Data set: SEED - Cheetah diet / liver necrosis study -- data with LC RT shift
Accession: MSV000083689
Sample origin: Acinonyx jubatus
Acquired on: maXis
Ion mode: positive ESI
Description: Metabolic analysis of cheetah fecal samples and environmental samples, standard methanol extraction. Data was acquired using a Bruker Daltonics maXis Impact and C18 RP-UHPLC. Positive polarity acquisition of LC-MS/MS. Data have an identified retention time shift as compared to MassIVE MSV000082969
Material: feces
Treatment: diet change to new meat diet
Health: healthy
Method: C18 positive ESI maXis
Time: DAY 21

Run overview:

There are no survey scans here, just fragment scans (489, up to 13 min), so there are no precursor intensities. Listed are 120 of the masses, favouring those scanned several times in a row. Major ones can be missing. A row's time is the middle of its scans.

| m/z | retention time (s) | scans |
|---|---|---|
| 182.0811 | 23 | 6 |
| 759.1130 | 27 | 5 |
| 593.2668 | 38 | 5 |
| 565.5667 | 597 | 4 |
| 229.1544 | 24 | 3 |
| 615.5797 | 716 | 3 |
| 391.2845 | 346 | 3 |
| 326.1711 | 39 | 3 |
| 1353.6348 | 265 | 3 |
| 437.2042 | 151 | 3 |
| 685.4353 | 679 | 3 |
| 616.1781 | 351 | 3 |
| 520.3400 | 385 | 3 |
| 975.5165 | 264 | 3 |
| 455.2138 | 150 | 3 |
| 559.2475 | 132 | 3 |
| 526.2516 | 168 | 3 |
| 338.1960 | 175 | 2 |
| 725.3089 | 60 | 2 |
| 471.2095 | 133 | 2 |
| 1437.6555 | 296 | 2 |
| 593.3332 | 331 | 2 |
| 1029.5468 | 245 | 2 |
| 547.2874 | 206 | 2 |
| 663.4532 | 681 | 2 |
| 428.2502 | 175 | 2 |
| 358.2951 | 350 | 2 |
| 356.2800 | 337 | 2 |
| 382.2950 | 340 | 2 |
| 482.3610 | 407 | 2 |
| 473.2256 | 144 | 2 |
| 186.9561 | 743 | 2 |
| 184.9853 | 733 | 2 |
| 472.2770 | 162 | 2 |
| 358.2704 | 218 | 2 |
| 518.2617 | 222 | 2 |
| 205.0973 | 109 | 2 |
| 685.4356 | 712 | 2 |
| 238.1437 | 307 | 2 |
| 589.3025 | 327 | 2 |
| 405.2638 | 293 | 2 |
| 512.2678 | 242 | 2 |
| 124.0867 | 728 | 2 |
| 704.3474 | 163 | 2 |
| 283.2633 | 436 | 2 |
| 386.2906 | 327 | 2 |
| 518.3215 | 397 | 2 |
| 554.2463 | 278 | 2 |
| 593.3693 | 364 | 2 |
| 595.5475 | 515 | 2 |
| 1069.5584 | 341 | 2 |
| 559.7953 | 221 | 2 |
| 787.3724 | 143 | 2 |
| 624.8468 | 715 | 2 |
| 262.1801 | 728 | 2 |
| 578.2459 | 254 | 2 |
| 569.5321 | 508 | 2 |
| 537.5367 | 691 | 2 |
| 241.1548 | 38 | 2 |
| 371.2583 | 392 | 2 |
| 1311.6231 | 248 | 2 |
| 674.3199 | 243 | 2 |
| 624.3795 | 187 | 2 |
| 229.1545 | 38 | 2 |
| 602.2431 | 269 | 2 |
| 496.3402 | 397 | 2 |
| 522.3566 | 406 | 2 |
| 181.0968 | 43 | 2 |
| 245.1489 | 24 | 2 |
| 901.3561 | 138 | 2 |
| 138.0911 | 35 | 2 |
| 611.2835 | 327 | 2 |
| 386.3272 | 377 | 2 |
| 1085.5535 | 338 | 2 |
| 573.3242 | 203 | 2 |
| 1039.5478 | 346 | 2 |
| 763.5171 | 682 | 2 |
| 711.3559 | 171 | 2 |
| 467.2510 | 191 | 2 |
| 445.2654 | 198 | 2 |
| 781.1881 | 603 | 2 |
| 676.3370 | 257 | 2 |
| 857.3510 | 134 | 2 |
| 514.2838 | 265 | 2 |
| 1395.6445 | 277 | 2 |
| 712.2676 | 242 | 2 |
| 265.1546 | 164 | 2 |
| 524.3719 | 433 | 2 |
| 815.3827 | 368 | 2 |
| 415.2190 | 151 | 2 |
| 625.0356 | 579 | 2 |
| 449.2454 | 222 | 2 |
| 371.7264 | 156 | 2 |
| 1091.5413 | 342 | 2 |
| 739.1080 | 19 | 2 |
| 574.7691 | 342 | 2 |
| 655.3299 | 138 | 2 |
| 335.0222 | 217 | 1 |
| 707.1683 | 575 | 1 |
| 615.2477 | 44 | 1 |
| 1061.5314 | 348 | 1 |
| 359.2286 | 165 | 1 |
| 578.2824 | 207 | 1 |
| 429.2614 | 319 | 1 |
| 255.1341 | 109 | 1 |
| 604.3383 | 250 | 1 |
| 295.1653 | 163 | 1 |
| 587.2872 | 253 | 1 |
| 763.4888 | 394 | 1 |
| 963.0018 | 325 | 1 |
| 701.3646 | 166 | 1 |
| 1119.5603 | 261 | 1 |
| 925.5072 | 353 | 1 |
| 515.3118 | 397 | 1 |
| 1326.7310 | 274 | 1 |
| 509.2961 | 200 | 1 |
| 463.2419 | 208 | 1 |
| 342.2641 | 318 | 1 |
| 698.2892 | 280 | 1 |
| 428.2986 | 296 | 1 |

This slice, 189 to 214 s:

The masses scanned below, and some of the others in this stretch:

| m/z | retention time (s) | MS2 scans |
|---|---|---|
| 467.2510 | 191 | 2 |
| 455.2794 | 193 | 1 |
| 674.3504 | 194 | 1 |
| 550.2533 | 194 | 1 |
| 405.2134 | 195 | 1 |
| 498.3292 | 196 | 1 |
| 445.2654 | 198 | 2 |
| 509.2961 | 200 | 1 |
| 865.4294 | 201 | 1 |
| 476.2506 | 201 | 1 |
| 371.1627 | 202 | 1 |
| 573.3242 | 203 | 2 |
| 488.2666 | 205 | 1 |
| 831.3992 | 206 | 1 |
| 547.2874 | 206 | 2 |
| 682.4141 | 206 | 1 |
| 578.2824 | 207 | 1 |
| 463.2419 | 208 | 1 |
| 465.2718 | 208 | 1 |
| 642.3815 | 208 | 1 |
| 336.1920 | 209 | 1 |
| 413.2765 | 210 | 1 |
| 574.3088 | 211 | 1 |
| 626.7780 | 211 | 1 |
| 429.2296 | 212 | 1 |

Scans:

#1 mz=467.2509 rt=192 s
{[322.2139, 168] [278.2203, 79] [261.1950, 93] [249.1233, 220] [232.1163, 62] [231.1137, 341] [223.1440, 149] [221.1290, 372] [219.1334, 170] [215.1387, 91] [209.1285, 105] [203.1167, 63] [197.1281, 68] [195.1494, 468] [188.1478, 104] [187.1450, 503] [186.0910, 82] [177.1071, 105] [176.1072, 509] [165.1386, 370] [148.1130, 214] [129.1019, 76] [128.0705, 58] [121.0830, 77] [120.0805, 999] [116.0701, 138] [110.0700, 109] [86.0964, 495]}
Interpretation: Likely formula C22H34N4O7 ([M+H]+, ion C22H35N4O7+). (p = 0.90). Likely class: Polypeptides.
Candidates for C22H34N4O7 [M+H]+, with the chance of each:
  CC(C)CC(NC(=O)C(NC(=O)C(N)Cc1ccccc1)C(C)O)C(=O)NC(CO)C(=O)O (in silico), p=11%
  CCC(C)C(NC(=O)C(NC(=O)C(N)Cc1ccccc1)C(C)O)C(=O)NC(CO)C(=O)O (in silico), p=4%
  other, p=85%
Annotated peaks:
  261.1950 = C16H25N2O+
  249.1233 = C13H17N2O3+
  223.1440 = C12H19N2O2+
  221.1290 = C12H17N2O2+
  219.1334 = C9H19N2O4+
  215.1387 = C10H19N2O3+
  209.1285 = C11H17N2O2+
  203.1167 = C12H15N2O+
  197.1281 = C10H17N2O2+
  195.1494 = C11H19N2O+
  186.0910 = C12H12NO+
  176.1072 = C11H14NO+
  165.1386 = C10H17N2+
  129.1019 = C6H13N2O+
  128.0705 = C6H10NO2+
  120.0805 = C8H10N+
  116.0701 = C5H10NO2+
  86.0964 = C5H12N+

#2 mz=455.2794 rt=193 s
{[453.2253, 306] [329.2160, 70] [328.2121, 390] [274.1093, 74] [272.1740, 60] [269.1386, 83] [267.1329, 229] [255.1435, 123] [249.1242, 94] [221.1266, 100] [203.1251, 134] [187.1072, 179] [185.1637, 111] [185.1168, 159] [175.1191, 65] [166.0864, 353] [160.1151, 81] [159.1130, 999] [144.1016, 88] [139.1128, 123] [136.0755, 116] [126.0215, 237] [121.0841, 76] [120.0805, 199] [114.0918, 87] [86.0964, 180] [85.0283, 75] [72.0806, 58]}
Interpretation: Low-mass fragments fit 166.0864 C9H12NO2+, 159.1130 C7H15N2O2+, 144.1016 C7H14NO2+, 136.0755 C8H10NO+, 120.0805 C8H10N+, 114.0918 C6H12NO+, 86.0964 C5H12N+, 85.0283 C4H5O2+, 72.0806 C4H10N+. No formula scored well. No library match.

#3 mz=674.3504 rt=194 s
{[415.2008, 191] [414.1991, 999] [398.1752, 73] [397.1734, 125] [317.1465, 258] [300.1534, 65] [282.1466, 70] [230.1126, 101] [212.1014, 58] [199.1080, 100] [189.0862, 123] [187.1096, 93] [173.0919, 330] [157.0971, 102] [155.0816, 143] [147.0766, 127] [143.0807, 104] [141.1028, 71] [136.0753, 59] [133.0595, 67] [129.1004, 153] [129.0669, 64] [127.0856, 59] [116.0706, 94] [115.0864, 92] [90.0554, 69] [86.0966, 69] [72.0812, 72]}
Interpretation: Low-mass fragments fit 173.0919 C7H13N2O3+, 157.0971 C7H13N2O2+, 155.0816 C7H11N2O2+, 147.0766 C5H11N2O3+, 136.0753 C8H10NO+, 116.0706 C5H10NO2+, 115.0864 C5H11N2O+, 90.0554 C3H8NO2+, 86.0966 C5H12N+, 72.0812 C4H10N+. No formula scored well. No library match.

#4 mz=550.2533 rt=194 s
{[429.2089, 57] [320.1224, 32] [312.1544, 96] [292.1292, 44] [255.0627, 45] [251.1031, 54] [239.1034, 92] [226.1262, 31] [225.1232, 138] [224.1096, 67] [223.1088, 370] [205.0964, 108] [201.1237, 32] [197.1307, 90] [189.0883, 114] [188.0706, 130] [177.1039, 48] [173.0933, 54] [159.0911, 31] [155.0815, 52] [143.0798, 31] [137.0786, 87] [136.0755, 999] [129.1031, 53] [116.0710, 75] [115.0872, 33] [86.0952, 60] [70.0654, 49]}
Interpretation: Ion formula probably C25H36N5O9+. (p = 0.61).
Annotated peaks:
  312.1544 = C14H22N3O5+
  292.1292 = C14H18N3O4+
  251.1031 = C12H15N2O4+
  225.1232 = C11H17N2O3+
  205.0964 = C11H13N2O2+
  188.0706 = C11H10NO2+
  155.0815 = C7H11N2O2+
  136.0755 = C8H10NO+
  116.0710 = C5H10NO2+
  70.0654 = C4H8N+

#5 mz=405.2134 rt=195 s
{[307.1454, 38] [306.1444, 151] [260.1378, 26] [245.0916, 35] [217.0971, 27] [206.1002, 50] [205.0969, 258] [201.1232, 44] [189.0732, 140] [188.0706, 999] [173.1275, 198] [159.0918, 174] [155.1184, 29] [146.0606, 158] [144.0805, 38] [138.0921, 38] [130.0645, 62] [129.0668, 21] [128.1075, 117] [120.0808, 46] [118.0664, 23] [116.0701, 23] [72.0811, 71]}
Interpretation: [M+H]+ of C20H28N4O5; probably CC(C)C(N)C(=O)NC(C(=O)NC(Cc1c[nH]c2ccccc12)C(=O)O)C(C)O or a near isomer. (p = 0.73). Likely class: Polypeptides.
Annotated peaks:
  306.1444 = C15H20N3O4+ loss of C5H9NO
  205.0969 = C11H13N2O2+
  201.1232 = C9H17N2O3+
  188.0706 = C11H10NO2+
  173.1275 = C8H17N2O2+
  159.0918 = C10H11N2+
  146.0606 = C9H8NO+
  130.0645 = C9H8N+
  128.1075 = C7H14NO+
  120.0808 = C8H10N+
  72.0811 = C4H10N+

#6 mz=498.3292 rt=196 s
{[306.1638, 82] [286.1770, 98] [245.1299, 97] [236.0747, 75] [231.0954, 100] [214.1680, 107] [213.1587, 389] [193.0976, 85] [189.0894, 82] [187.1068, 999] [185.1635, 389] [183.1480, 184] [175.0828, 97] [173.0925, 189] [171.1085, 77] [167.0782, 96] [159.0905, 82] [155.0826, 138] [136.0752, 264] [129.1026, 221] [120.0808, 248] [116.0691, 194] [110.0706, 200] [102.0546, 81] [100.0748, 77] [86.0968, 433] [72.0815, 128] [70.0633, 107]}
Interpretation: Ion formula probably C24H44N5O6+. (p = 0.55).
Annotated peaks:
  231.0954 = C7H13N5O4+•
  213.1587 = C11H21N2O2+
  193.0976 = C10H13N2O2+
  187.1068 = C8H15N2O3+
  175.0828 = C5H11N4O3+
  173.0925 = C7H13N2O3+
  136.0752 = C8H10NO+
  129.1026 = C6H13N2O+
  120.0808 = C8H10N+
  110.0706 = C5H8N3+
  102.0546 = C4H8NO2+
  100.0748 = C5H10NO+
  86.0968 = C5H12N+
  72.0815 = C4H10N+

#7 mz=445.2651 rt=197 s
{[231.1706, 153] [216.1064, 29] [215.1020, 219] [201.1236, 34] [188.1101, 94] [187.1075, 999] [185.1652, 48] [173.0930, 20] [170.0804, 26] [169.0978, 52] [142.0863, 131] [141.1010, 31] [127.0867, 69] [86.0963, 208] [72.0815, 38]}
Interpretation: Likely formula C20H36N4O7 ([M+H]+, ion C20H37N4O7+). (p = 0.99). Likely class: Polypeptides.
Candidates for C20H36N4O7 [M+H]+, with the chance of each:
  CC(C)CC(NC(=O)C(NC(=O)C(N)CC(=O)O)C(C)C)C(=O)NC(C(=O)O)C(C)C (in silico), p=16%
  CCC(C)C(NC(=O)C(NC(=O)C(N)CC(=O)O)C(C)C)C(=O)NC(C(=O)O)C(C)C (in silico), p=5%
  other, p=79%
Annotated peaks:
  231.1706 = C11H23N2O3+
  215.1020 = C9H15N2O4+
  187.1075 = C8H15N2O3+
  185.1652 = C10H21N2O+
  169.0978 = C8H13N2O2+
  142.0863 = C7H12NO2+
  127.0867 = C6H11N2O+
  86.0963 = C5H12N+

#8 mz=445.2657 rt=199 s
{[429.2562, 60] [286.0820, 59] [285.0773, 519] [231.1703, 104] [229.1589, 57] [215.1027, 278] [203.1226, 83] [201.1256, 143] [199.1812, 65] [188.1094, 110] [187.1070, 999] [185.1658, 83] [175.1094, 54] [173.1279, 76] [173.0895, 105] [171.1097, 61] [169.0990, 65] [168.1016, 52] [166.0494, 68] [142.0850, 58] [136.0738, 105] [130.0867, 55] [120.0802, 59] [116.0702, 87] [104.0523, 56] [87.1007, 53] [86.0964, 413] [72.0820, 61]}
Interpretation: Low-mass fragments fit 173.1279 C8H17N2O2+, 130.0867 C6H12NO2+, 120.0802 C8H10N+, 116.0702 C5H10NO2+, 86.0964 C5H12N+. No formula scored well. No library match.

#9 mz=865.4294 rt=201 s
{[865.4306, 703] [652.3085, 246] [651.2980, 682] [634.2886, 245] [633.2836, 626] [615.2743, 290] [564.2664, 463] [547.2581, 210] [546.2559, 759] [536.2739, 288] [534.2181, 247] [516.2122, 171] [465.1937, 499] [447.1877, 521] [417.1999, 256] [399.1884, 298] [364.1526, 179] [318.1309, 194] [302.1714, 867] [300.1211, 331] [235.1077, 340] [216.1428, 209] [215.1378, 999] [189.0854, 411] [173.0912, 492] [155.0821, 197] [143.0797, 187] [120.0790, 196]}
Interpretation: Ion formula probably C39H61N8O14+. (p = 0.69).
Annotated peaks:
  865.4306 = C39H61N8O14+ (precursor)
  546.2559 = C26H36N5O8+
  536.2739 = C30H38N3O6+
  417.1999 = C18H25N8O4+
  318.1309 = C13H16N7O3+
  300.1211 = C15H16N4O3+•
  235.1077 = C12H15N2O3+
  173.0912 = C7H13N2O3+
  155.0821 = C7H11N2O2+

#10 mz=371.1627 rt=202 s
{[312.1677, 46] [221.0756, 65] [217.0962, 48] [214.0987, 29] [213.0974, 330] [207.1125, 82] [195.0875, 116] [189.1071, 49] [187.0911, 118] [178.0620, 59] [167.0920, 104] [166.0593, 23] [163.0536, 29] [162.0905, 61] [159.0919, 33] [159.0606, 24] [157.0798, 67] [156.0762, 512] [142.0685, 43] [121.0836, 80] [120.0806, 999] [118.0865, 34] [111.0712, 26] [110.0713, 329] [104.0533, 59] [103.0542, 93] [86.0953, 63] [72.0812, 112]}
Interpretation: Low-mass fragments fit 156.0762 C6H10N3O2+, 120.0806 C8H10N+, 110.0713 C5H8N3+, 103.0542 C8H7+, 72.0812 C4H10N+. No formula scored well. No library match.

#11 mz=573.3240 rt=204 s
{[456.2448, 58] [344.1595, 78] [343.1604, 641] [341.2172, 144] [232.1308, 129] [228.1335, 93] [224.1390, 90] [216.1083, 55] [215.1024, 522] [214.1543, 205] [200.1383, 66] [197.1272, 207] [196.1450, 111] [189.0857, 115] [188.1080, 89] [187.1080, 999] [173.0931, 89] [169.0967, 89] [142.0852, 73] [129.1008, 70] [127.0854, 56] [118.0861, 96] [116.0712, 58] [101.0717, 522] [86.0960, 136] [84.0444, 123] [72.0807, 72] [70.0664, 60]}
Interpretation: Likely formula C25H44N6O9 ([M+H]+, ion C25H45N6O9+). (p = 0.92).
Candidates for C25H44N6O9 [M+H]+, with the chance of each:
  CC(C)CC(NC(=O)C(CCC(N)=O)NC(=O)C(NC(=O)C(N)CC(=O)O)C(C)C)C(=O)NC(C(=O)O)C(C)C (in silico), p=7%
  CCC(C)C(NC(=O)C(CCC(N)=O)NC(=O)C(NC(=O)C(N)CC(=O)O)C(C)C)C(=O)NC(C(=O)O)C(C)C (in silico), p=4%
  other, p=89%
Annotated peaks:
  456.2448 = C20H34N5O7+ loss of C5H11NO2
  343.1604 = C14H23N4O6+
  228.1335 = C10H18N3O3+
  224.1390 = C11H18N3O2+
  215.1024 = C9H15N2O4+
  214.1543 = C10H20N3O2+
  200.1383 = C9H18N3O2+
  197.1272 = C8H15N5O+•
  196.1450 = C10H18N3O+
  187.1080 = C8H15N2O3+
  169.0967 = C8H13N2O2+
  142.0852 = C7H12NO2+
  118.0861 = C5H12NO2+
  116.0712 = C5H10NO2+
  101.0717 = C4H9N2O+
  86.0960 = C5H12N+
  84.0444 = C4H6NO+
  72.0807 = C4H10N+

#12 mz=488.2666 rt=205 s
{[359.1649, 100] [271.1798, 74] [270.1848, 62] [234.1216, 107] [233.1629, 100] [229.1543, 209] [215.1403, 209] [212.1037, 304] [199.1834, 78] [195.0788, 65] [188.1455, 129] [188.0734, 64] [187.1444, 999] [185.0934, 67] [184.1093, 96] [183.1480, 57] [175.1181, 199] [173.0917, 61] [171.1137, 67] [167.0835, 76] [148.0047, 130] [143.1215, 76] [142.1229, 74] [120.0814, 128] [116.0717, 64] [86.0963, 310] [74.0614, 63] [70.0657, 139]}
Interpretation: Low-mass fragments fit 173.0917 C7H13N2O3+, 142.1229 C8H16NO+, 86.0963 C5H12N+. No formula scored well. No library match.

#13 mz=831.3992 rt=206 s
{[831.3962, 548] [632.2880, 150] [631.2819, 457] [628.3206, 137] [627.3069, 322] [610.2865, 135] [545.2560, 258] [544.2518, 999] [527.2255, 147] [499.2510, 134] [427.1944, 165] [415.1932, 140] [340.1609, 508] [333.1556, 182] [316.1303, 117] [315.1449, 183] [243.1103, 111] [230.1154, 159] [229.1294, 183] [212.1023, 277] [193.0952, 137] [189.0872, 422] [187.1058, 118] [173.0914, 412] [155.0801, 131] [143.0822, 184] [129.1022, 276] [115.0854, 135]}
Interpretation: Neutral losses: C8H13NO5 to 628.3206. Low-mass fragments fit 173.0914 C7H13N2O3+, 129.1022 C6H13N2O+. No formula scored well. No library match.

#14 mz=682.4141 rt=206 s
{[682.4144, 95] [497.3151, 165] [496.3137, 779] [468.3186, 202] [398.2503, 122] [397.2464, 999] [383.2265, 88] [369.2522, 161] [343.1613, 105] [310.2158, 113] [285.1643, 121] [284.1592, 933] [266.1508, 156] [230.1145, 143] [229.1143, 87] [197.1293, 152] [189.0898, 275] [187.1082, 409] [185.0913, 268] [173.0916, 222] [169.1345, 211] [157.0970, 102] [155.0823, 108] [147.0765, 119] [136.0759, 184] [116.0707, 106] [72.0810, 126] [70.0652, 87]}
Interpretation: Likely formula C32H55N7O9 ([M+H]+, ion C32H56N7O9+). (p = 0.95).
Annotated peaks:
  682.4144 = C32H56N7O9+ (precursor)
  383.2265 = C17H35O9+
  343.1613 = C14H23N4O6+
  310.2158 = C21H28NO+
  266.1508 = C15H22O4+•
  230.1145 = C10H12N7+
  229.1143 = C5H17N4O6+
  189.0898 = C10H11N3O+•
  187.1082 = C8H15N2O3+
  185.0913 = C8H13N2O3+
  173.0916 = C7H13N2O3+
  157.0970 = C7H13N2O2+
  155.0823 = C7H11N2O2+
  147.0765 = C5H11N2O3+
  136.0759 = C8H10NO+
  116.0707 = C5H10NO2+
  72.0810 = C4H10N+
  70.0652 = C4H8N+

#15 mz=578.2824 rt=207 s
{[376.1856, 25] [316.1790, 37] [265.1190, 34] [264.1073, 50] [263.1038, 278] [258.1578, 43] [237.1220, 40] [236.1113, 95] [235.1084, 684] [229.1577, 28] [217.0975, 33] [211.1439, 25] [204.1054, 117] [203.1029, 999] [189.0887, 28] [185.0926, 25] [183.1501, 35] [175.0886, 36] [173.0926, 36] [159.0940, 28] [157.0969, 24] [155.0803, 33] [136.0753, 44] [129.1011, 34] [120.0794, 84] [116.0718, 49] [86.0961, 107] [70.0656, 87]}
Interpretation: Likely formula C27H39N5O9 ([M+H]+, ion C27H40N5O9+). (p = 0.98).
Candidates for C27H39N5O9 [M+H]+, with the chance of each:
  CC(C)CC(NC(=O)C(Cc1ccccc1)NC(=O)C(N)CC(=O)O)C(=O)N1CCCC1C(=O)NC(CO)C(=O)O (in silico), p=11%
  CCC(C)C(NC(=O)C(Cc1ccccc1)NC(=O)C(N)CC(=O)O)C(=O)N1CCCC1C(=O)NC(CO)C(=O)O (in silico), p=7%
  other, p=82%
Annotated peaks:
  235.1084 = C12H15N2O3+
  203.1029 = C8H15N2O4+
  136.0753 = C8H10NO+
  86.0961 = C5H12N+
  70.0656 = C4H8N+

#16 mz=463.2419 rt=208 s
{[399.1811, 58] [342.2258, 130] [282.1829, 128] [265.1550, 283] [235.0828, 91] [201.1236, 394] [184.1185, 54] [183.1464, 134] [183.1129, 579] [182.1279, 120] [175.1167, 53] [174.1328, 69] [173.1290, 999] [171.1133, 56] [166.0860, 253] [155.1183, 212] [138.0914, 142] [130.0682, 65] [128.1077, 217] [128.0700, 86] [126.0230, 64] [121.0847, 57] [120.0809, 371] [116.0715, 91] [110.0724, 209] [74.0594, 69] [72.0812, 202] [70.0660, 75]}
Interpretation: Low-mass fragments fit 138.0914 C8H12NO+, 128.0700 C6H10NO2+, 120.0809 C8H10N+, 74.0594 C3H8NO+, 72.0812 C4H10N+. No formula scored well. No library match.

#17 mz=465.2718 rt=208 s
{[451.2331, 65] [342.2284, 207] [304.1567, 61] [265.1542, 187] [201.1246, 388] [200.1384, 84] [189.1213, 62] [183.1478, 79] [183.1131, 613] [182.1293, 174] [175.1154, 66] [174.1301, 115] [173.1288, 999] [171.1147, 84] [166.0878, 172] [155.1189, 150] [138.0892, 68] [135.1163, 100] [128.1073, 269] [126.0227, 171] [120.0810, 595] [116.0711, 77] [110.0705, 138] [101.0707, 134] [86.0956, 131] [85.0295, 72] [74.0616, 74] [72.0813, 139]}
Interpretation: Ion formula probably C23H37N4O6+. A better scan would help confirm this. (p = 0.75).
Annotated peaks:
  265.1542 = C14H21N2O3+
  200.1384 = C9H18N3O2+
  183.1131 = C9H15N2O2+
  182.1293 = C9H16N3O+
  173.1288 = C8H17N2O2+
  135.1163 = C10H15+
  128.1073 = C7H14NO+
  120.0810 = C8H10N+
  116.0711 = C5H10NO2+
  110.0705 = C5H8N3+
  101.0707 = C4H9N2O+
  86.0956 = C5H12N+
  72.0813 = C4H10N+

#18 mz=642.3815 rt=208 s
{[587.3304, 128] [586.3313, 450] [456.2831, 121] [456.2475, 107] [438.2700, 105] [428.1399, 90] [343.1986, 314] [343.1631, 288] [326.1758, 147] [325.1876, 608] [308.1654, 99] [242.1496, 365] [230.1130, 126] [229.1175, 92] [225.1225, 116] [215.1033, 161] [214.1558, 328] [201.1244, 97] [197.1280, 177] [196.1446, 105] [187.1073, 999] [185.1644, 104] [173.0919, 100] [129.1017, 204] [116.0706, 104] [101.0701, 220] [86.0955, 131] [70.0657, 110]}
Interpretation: Likely formula C29H51N7O9 ([M+H]+, ion C29H52N7O9+). A better scan would help confirm this. (p = 0.80).
Annotated peaks:
  586.3313 = C26H46N6O9+•
  456.2831 = C23H40N2O7+•
  456.2475 = C22H36N2O8+•
  428.1399 = C16H22N5O9+
  343.1986 = C17H29NO6+•
  326.1758 = C20H24NO3+
  325.1876 = C15H25N4O4+
  242.1496 = C11H20N3O3+
  230.1130 = C9H16N3O4+
  229.1175 = C10H17N2O4+
  225.1225 = C11H17N2O3+
  197.1280 = C10H17N2O2+
  196.1446 = C10H18N3O+
  187.1073 = C8H15N2O3+
  185.1644 = C10H21N2O+
  173.0919 = C7H13N2O3+
  129.1017 = C6H13N2O+
  116.0706 = C5H10NO2+
  101.0701 = C4H9N2O+
  86.0955 = C5H12N+
  70.0657 = C4H8N+

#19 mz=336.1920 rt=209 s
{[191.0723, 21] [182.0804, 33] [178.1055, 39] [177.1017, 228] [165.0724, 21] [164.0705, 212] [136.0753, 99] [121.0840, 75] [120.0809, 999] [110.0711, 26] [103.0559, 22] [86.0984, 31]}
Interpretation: Likely formula C17H25N3O4 ([M+H]+, ion C17H26N3O4+). (p = 0.94).
Candidates for C17H25N3O4 [M+H]+, with the chance of each:
  Gly-Phe-Leu, CC(C)CC(NC(=O)C(Cc1ccccc1)NC(=O)CN)C(=O)O, p=20%
  Gly-Phe-Ile, CCC(C)C(NC(=O)C(Cc1ccccc1)NC(=O)CN)C(=O)O, p=6%
  Phe-Gly-Leu, CC(C)CC(NC(=O)CNC(=O)C(N)Cc1ccccc1)C(=O)O, p=3%
  other, p=71%
Annotated peaks:
  177.1017 = C10H13N2O+ loss of C7H13NO3
  164.0705 = C9H10NO2+ loss of C8H16N2O2
  136.0753 = C8H10NO+
  120.0809 = C8H10N+

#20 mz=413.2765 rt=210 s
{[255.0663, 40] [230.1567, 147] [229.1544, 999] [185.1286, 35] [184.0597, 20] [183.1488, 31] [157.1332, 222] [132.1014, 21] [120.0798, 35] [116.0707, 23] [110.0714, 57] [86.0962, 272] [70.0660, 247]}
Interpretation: Likely formula C20H36N4O5 ([M+H]+, ion C20H37N4O5+). (p = 0.98). Likely class: Polypeptides.
Annotated peaks:
  229.1544 = C11H21N2O3+ loss of C9H16N2O2
  157.1332 = C8H17N2O+
  110.0714 = C5H8N3+
  86.0962 = C5H12N+
  70.0660 = C4H8N+

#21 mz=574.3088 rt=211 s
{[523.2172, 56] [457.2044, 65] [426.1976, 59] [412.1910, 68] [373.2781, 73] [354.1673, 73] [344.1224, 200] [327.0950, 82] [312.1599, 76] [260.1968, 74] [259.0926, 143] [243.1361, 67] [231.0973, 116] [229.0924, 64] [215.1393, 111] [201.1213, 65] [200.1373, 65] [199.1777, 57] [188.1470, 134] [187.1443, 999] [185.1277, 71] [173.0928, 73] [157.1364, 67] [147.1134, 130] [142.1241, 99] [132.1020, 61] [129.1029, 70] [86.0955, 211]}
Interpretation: Likely formula C25H43N5O10 ([M+H]+, ion C25H44N5O10+). A better scan would help confirm this. (p = 0.89).
Annotated peaks:
  426.1976 = C18H28N5O7+ loss of C7H16O3
  412.1910 = C15H30N3O10+ loss of C10H14N2
  312.1599 = C19H22NO3+
  260.1968 = C12H26N3O3+
  259.0926 = C10H15N2O6+
  231.0973 = C9H15N2O5+
  215.1393 = C10H19N2O3+
  187.1443 = C9H19N2O2+
  185.1277 = C9H17N2O2+
  173.0928 = C7H13N2O3+
  147.1134 = C6H15N2O2+
  132.1020 = C6H14NO2+
  129.1029 = C6H13N2O+
  86.0955 = C5H12N+

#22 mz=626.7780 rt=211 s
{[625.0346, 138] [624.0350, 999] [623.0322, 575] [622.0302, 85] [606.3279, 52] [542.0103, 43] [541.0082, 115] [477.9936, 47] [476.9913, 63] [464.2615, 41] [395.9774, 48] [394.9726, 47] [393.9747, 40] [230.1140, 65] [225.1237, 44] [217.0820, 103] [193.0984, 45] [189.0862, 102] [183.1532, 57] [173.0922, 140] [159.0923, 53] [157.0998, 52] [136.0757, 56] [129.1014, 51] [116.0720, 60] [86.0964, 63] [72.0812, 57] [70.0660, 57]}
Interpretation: Low-mass fragments fit 173.0922 C7H13N2O3+, 136.0757 C8H10NO+, 86.0964 C5H12N+, 72.0812 C4H10N+. No formula scored well. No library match.

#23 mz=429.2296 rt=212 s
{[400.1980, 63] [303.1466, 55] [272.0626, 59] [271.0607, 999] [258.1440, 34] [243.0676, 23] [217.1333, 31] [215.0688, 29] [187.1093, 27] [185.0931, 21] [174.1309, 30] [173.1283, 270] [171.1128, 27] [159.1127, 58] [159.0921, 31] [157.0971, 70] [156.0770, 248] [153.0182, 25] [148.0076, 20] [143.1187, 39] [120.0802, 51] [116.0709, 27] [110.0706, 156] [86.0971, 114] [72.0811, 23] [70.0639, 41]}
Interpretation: Low-mass fragments fit 173.1283 C8H17N2O2+, 159.1127 C7H15N2O2+, 157.0971 C7H13N2O2+, 156.0770 C6H10N3O2+, 120.0802 C8H10N+, 110.0706 C5H8N3+. No formula scored well. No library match.

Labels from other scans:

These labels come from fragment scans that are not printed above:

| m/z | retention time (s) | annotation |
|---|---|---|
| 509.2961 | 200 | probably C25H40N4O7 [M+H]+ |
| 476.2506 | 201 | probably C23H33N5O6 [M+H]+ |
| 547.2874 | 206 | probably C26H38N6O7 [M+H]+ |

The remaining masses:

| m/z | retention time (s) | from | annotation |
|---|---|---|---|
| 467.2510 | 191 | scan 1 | probably C22H34N4O7 [M+H]+ |
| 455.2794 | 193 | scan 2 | unlabelled |
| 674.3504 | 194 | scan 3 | unlabelled |
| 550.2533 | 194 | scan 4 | tentatively C25H36N5O9+ |
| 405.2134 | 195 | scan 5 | likely CC(C)C(N)C(=O)NC(C(=O)NC(Cc1c[nH]c2ccccc12)C(=O)O)C(C)O or an isomer, C20H28N4O5 [M+H]+ |
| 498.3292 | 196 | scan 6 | tentatively C24H44N5O6+ |
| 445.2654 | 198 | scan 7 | probably C20H36N4O7 [M+H]+ |
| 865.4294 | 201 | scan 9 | tentatively C39H61N8O14+ |
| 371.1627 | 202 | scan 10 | unlabelled |
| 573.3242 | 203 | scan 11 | probably C25H44N6O9 [M+H]+ |
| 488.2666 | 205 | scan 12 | unlabelled |
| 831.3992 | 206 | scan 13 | unlabelled |
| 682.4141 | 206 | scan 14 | probably C32H55N7O9 [M+H]+ |
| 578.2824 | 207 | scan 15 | probably C27H39N5O9 [M+H]+ |
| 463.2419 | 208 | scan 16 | unlabelled |
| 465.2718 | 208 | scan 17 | tentatively C23H37N4O6+ |
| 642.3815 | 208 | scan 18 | probably C29H51N7O9 [M+H]+ |
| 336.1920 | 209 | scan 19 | probably C17H25N3O4 [M+H]+ |
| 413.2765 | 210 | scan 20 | probably C20H36N4O5 [M+H]+ |
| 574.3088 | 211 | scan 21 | probably C25H43N5O10 [M+H]+ |
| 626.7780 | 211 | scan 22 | unlabelled |
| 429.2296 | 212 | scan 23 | unlabelled |